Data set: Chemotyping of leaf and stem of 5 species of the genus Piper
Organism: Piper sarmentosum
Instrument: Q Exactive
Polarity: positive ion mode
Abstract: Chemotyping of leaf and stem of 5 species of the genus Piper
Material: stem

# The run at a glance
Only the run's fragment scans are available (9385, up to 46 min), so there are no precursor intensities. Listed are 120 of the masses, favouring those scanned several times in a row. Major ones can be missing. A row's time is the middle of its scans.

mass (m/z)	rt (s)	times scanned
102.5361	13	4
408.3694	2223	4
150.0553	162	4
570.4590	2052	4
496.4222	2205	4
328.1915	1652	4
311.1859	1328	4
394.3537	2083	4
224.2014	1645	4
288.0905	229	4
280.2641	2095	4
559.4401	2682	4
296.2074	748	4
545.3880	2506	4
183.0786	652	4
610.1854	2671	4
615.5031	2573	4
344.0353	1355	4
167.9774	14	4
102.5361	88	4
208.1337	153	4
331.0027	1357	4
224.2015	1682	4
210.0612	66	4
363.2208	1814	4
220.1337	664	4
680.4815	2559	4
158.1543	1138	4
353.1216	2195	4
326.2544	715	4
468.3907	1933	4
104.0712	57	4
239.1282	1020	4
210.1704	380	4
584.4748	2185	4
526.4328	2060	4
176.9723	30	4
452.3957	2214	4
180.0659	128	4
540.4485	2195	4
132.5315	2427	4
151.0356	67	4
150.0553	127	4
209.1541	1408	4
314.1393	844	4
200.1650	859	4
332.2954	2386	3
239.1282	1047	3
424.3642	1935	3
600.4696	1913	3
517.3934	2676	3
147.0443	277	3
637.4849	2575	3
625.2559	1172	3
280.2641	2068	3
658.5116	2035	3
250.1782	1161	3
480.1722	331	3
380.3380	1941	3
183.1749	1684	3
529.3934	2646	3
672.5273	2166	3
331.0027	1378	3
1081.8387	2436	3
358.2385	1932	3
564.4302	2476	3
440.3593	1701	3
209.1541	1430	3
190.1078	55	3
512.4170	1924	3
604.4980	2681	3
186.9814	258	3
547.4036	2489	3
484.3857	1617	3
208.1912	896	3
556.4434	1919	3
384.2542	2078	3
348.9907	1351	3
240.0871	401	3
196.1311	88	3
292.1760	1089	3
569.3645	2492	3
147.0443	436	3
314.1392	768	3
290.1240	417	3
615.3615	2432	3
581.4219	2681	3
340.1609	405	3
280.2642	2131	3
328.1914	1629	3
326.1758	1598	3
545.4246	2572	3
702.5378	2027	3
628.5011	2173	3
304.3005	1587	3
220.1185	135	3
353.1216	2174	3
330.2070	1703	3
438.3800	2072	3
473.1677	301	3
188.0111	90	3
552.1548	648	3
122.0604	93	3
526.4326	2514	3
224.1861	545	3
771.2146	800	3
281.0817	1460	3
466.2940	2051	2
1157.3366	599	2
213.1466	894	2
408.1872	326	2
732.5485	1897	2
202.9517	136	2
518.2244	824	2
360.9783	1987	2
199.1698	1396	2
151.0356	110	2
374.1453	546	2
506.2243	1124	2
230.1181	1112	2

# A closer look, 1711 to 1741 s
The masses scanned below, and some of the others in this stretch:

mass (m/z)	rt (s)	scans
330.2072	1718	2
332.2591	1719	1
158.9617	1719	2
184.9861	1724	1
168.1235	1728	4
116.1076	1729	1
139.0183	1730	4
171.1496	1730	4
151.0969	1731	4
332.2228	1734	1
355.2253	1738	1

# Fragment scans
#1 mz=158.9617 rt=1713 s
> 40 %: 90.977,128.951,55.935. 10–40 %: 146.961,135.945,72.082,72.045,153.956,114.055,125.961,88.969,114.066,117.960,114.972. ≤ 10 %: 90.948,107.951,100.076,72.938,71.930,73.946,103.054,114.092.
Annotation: Reads as salt cluster ion.

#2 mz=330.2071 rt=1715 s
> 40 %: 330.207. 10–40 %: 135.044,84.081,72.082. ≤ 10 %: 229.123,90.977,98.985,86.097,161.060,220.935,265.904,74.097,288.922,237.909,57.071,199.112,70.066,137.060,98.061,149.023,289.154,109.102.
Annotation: Likely formula C20H27NO3 ([M+H]+, ion C20H28NO3+). Likely class: Benzodioxoles.
Peaks: 57.071 C4H9+; 70.066 C4H8N+; 72.082 C4H10N+; 74.097 C4H12N+; 84.081 C5H10N+; 86.097 C5H12N+; 98.061 C5H8NO+; 135.044 C8H7O2+; 137.060 C8H9O2+; 149.023 C8H5O3+; 161.060 C10H9O2+; 199.112 C14H15O+; 229.123 C15H17O2+; 330.207 precursor
Candidates for C20H27NO3 [M+H]+, with the chance of each: Piperamide-C9:1, O=C(CCCCCCC=Cc1ccc2c(c1)OCO2)N1CCCC1: 0.06; Retrofractamide C, CC(C)CNC(=O)C=CCCCCC=Cc1ccc2c(c1)OCO2: 0.05; not listed: 0.89

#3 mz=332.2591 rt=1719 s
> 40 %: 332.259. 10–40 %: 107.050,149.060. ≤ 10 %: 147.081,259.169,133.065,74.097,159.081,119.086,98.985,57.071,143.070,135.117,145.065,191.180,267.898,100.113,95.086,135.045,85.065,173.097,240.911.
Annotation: Ion formula probably C21H34NO2+.
Peaks: 57.071 C4H9+; 74.097 C4H12N+; 107.050 C7H7O+; 119.086 C9H11+; 133.065 C9H9O+; 147.081 C10H11O+; 149.060 C9H9O2+; 159.081 C11H11O+; 259.169 C17H23O2+ (loss of C4H11N); 332.259 precursor

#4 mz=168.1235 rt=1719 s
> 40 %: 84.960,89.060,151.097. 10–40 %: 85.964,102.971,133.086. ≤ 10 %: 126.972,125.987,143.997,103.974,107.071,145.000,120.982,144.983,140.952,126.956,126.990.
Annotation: Likely formula C6H14O4 ([M+NH4]+, ion C6H18NO4+).
Peaks: 89.060 C4H9O2+; 107.071 C4H11O3+ (loss of C2H7NO); 133.086 C6H13O3+ (loss of H2O + NH3); 151.097 C6H15O4+ (loss of NH3)
Candidates for C6H14O4 [M+NH4]+, with the chance of each: Triethylene glycol, OCCOCCOCCO: 0.53; not listed: 0.47

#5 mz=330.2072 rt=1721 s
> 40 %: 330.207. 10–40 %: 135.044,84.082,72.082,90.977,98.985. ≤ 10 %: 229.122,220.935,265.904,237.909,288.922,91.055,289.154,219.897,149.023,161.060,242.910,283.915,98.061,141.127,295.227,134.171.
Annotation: Likely formula C20H27NO3 ([M+H]+, ion C20H28NO3+). Likely class: Benzodioxoles.
Peaks: 72.082 C4H10N+; 84.082 C5H10N+; 91.055 C7H7+; 98.061 C5H8NO+; 135.044 C8H7O2+; 141.127 C9H17O+; 149.023 C8H5O3+; 161.060 C10H9O2+; 229.122 C15H17O2+; 330.207 precursor
Candidates for C20H27NO3 [M+H]+, with the chance of each: Piperamide-C9:1, O=C(CCCCCCC=Cc1ccc2c(c1)OCO2)N1CCCC1: 0.06; Retrofractamide C, CC(C)CNC(=O)C=CCCCCC=Cc1ccc2c(c1)OCO2: 0.05; not listed: 0.89

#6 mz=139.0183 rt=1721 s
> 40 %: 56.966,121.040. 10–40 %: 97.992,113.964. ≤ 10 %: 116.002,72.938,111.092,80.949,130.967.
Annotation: Likely calcium adduct ion: CaC4H7N2O+.

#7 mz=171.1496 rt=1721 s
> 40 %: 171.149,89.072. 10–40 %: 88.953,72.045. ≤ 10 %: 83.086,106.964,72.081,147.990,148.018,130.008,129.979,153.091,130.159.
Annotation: Tentatively 3-Cyclohexyl-1,1-dimethylurea, CN(C)C(=O)NC1CCCCC1 (C9H18N2O, [M+H]+).
Peaks: 72.045 C3H6NO+ (loss of C6H13N); 72.081 C4H10N+ (loss of C5H9NO); 83.086 C6H11+ (loss of C3H8N2O); 89.072 C3H9N2O+ (loss of C6H10); 171.149 precursor
Candidates for C9H18N2O [M+H]+, with the chance of each: 3-Cyclohexyl-1,1-dimethylurea, CN(C)C(=O)NC1CCCCC1: 0.52; not listed: 0.48

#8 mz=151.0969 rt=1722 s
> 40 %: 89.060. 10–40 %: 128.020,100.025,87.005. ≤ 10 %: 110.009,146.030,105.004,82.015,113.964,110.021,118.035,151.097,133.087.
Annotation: [M+H]+ of C6H14O4, probably Triethylene glycol, OCCOCCOCCO.
Peaks: 89.060 C4H9O2+ from *CCOCCO; 151.097 precursor
Candidates for C6H14O4 [M+H]+, with the chance of each: Triethylene glycol, OCCOCCOCCO: 0.80; not listed: 0.20

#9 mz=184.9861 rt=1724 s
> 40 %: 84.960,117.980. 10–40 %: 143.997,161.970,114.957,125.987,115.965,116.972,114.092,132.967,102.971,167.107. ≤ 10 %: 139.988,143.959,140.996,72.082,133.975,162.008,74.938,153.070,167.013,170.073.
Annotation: Reads as inorganic or metal-containing ion.

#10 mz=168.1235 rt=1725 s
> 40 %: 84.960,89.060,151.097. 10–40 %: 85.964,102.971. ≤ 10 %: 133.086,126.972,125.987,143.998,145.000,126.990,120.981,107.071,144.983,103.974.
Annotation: Likely formula C6H14O4 ([M+NH4]+, ion C6H18NO4+). Likely class: Organooxygen compounds.
Peaks: 89.060 C4H9O2+; 133.086 C6H13O3+ (loss of H2O + NH3); 151.097 C6H15O4+ (loss of NH3)
Candidates for C6H14O4 [M+NH4]+, with the chance of each: Triethylene glycol, OCCOCCOCCO: 0.53; not listed: 0.47

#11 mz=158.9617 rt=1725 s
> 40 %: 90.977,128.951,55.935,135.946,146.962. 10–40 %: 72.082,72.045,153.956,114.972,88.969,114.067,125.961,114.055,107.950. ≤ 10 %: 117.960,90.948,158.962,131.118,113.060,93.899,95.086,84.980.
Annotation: Reads as salt cluster ion.

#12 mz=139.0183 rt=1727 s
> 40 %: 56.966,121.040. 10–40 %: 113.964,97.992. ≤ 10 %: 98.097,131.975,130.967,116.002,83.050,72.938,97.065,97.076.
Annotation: Likely calcium adduct ion: CaC4H7N2O+.

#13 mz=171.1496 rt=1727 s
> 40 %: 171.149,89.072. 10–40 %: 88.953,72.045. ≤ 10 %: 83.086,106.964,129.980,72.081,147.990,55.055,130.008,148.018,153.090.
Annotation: Tentatively 3-Cyclohexyl-1,1-dimethylurea, CN(C)C(=O)NC1CCCCC1 (C9H18N2O, [M+H]+).
Peaks: 55.055 C4H7+; 72.045 C3H6NO+ (loss of C6H13N); 72.081 C4H10N+ (loss of C5H9NO); 83.086 C6H11+ (loss of C3H8N2O); 89.072 C3H9N2O+ (loss of C6H10); 171.149 precursor
Candidates for C9H18N2O [M+H]+, with the chance of each: 3-Cyclohexyl-1,1-dimethylurea, CN(C)C(=O)NC1CCCCC1: 0.55; not listed: 0.45

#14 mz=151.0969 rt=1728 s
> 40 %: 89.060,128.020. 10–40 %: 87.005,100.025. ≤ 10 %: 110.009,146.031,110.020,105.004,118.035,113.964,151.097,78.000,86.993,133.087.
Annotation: [M+H]+ of C6H14O4, probably Triethylene glycol, OCCOCCOCCO. Likely class: Organooxygen compounds.
Peaks: 89.060 C4H9O2+ from *CCOCCO; 151.097 precursor
Candidates for C6H14O4 [M+H]+, with the chance of each: Triethylene glycol, OCCOCCOCCO: 0.79; not listed: 0.21

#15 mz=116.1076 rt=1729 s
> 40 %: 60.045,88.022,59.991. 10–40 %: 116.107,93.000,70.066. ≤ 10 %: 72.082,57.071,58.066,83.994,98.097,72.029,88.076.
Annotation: The ion is C6H14NO+. Much of the strong signal is not assigned to this ion.

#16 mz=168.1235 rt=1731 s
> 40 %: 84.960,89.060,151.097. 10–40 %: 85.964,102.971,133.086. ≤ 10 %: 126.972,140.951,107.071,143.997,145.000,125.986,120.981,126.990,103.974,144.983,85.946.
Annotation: Likely formula C6H14O4 ([M+NH4]+, ion C6H18NO4+). Likely class: Organooxygen compounds.
Peaks: 89.060 C4H9O2+; 107.071 C4H11O3+ (loss of C2H7NO); 133.086 C6H13O3+ (loss of H2O + NH3); 151.097 C6H15O4+ (loss of NH3)
Candidates for C6H14O4 [M+NH4]+, with the chance of each: Triethylene glycol, OCCOCCOCCO: 0.53; not listed: 0.47

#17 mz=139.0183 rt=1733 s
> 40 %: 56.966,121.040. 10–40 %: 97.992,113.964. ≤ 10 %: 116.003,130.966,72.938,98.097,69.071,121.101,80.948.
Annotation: Likely calcium adduct ion: CaC4H7N2O+.

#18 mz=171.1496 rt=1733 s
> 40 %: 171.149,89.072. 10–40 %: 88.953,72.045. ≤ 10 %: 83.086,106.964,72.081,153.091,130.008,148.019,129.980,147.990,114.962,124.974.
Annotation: Tentatively 3-Cyclohexyl-1,1-dimethylurea, CN(C)C(=O)NC1CCCCC1 (C9H18N2O, [M+H]+).
Peaks: 72.045 C3H6NO+ (loss of C6H13N); 72.081 C4H10N+ (loss of C5H9NO); 83.086 C6H11+ (loss of C3H8N2O); 89.072 C3H9N2O+ (loss of C6H10); 171.149 precursor
Candidates for C9H18N2O [M+H]+, with the chance of each: 3-Cyclohexyl-1,1-dimethylurea, CN(C)C(=O)NC1CCCCC1: 0.52; not listed: 0.48

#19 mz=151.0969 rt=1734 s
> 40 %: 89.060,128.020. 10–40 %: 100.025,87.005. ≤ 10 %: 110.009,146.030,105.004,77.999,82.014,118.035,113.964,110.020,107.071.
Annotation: [M+H]+ of C6H14O4, probably Triethylene glycol, OCCOCCOCCO. Likely class: Organooxygen compounds.
Peaks: 89.060 C4H9O2+ from *CCOCCO
Candidates for C6H14O4 [M+H]+, with the chance of each: Triethylene glycol, OCCOCCOCCO: 0.80; not listed: 0.20

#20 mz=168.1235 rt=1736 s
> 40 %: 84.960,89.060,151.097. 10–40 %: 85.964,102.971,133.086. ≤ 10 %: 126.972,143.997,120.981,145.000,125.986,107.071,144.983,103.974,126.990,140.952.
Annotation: Likely formula C6H14O4 ([M+NH4]+, ion C6H18NO4+).
Peaks: 89.060 C4H9O2+; 107.071 C4H11O3+ (loss of C2H7NO); 133.086 C6H13O3+ (loss of H2O + NH3); 151.097 C6H15O4+ (loss of NH3)
Candidates for C6H14O4 [M+NH4]+, with the chance of each: Triethylene glycol, OCCOCCOCCO: 0.53; not listed: 0.47

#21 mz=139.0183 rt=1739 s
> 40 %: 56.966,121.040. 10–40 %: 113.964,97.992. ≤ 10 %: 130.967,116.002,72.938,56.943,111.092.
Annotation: Likely calcium adduct ion: CaC4H7N2O+.

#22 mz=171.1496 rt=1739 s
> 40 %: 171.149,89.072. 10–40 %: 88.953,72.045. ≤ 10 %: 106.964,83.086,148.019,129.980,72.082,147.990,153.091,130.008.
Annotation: Tentatively 3-Cyclohexyl-1,1-dimethylurea, CN(C)C(=O)NC1CCCCC1 (C9H18N2O, [M+H]+).
Peaks: 72.045 C3H6NO+ (loss of C6H13N); 72.082 C4H10N+ (loss of C5H9NO); 83.086 C6H11+ (loss of C3H8N2O); 89.072 C3H9N2O+ (loss of C6H10); 171.149 precursor
Candidates for C9H18N2O [M+H]+, with the chance of each: 3-Cyclohexyl-1,1-dimethylurea, CN(C)C(=O)NC1CCCCC1: 0.52; not listed: 0.48

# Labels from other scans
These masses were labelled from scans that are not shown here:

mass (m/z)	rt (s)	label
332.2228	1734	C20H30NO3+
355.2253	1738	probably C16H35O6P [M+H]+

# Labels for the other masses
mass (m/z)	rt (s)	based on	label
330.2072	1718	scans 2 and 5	probably C20H27NO3 [M+H]+
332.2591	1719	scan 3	tentatively C21H34NO2+
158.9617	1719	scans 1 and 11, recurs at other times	probably a salt cluster ion (perhaps background, or a peak's tail)
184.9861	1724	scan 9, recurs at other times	probably an inorganic or metal-containing ion (perhaps background, or a peak's tail)
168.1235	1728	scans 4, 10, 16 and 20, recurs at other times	probably C6H14O4 [M+NH4]+ (perhaps background, or a peak's tail)
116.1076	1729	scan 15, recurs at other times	probably C6H14NO+ (the spectrum may be mixed) (perhaps background, or a peak's tail)
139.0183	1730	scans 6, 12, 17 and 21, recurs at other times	probably a calcium adduct ion (perhaps background, or a peak's tail)
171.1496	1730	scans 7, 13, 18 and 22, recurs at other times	tentatively 3-Cyclohexyl-1,1-dimethylurea, C9H18N2O [M+H]+ (perhaps background, or a peak's tail)
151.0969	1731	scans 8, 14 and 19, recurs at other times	likely Triethylene glycol, C6H14O4 [M+H]+, usually a lab contaminant (perhaps background, or a peak's tail)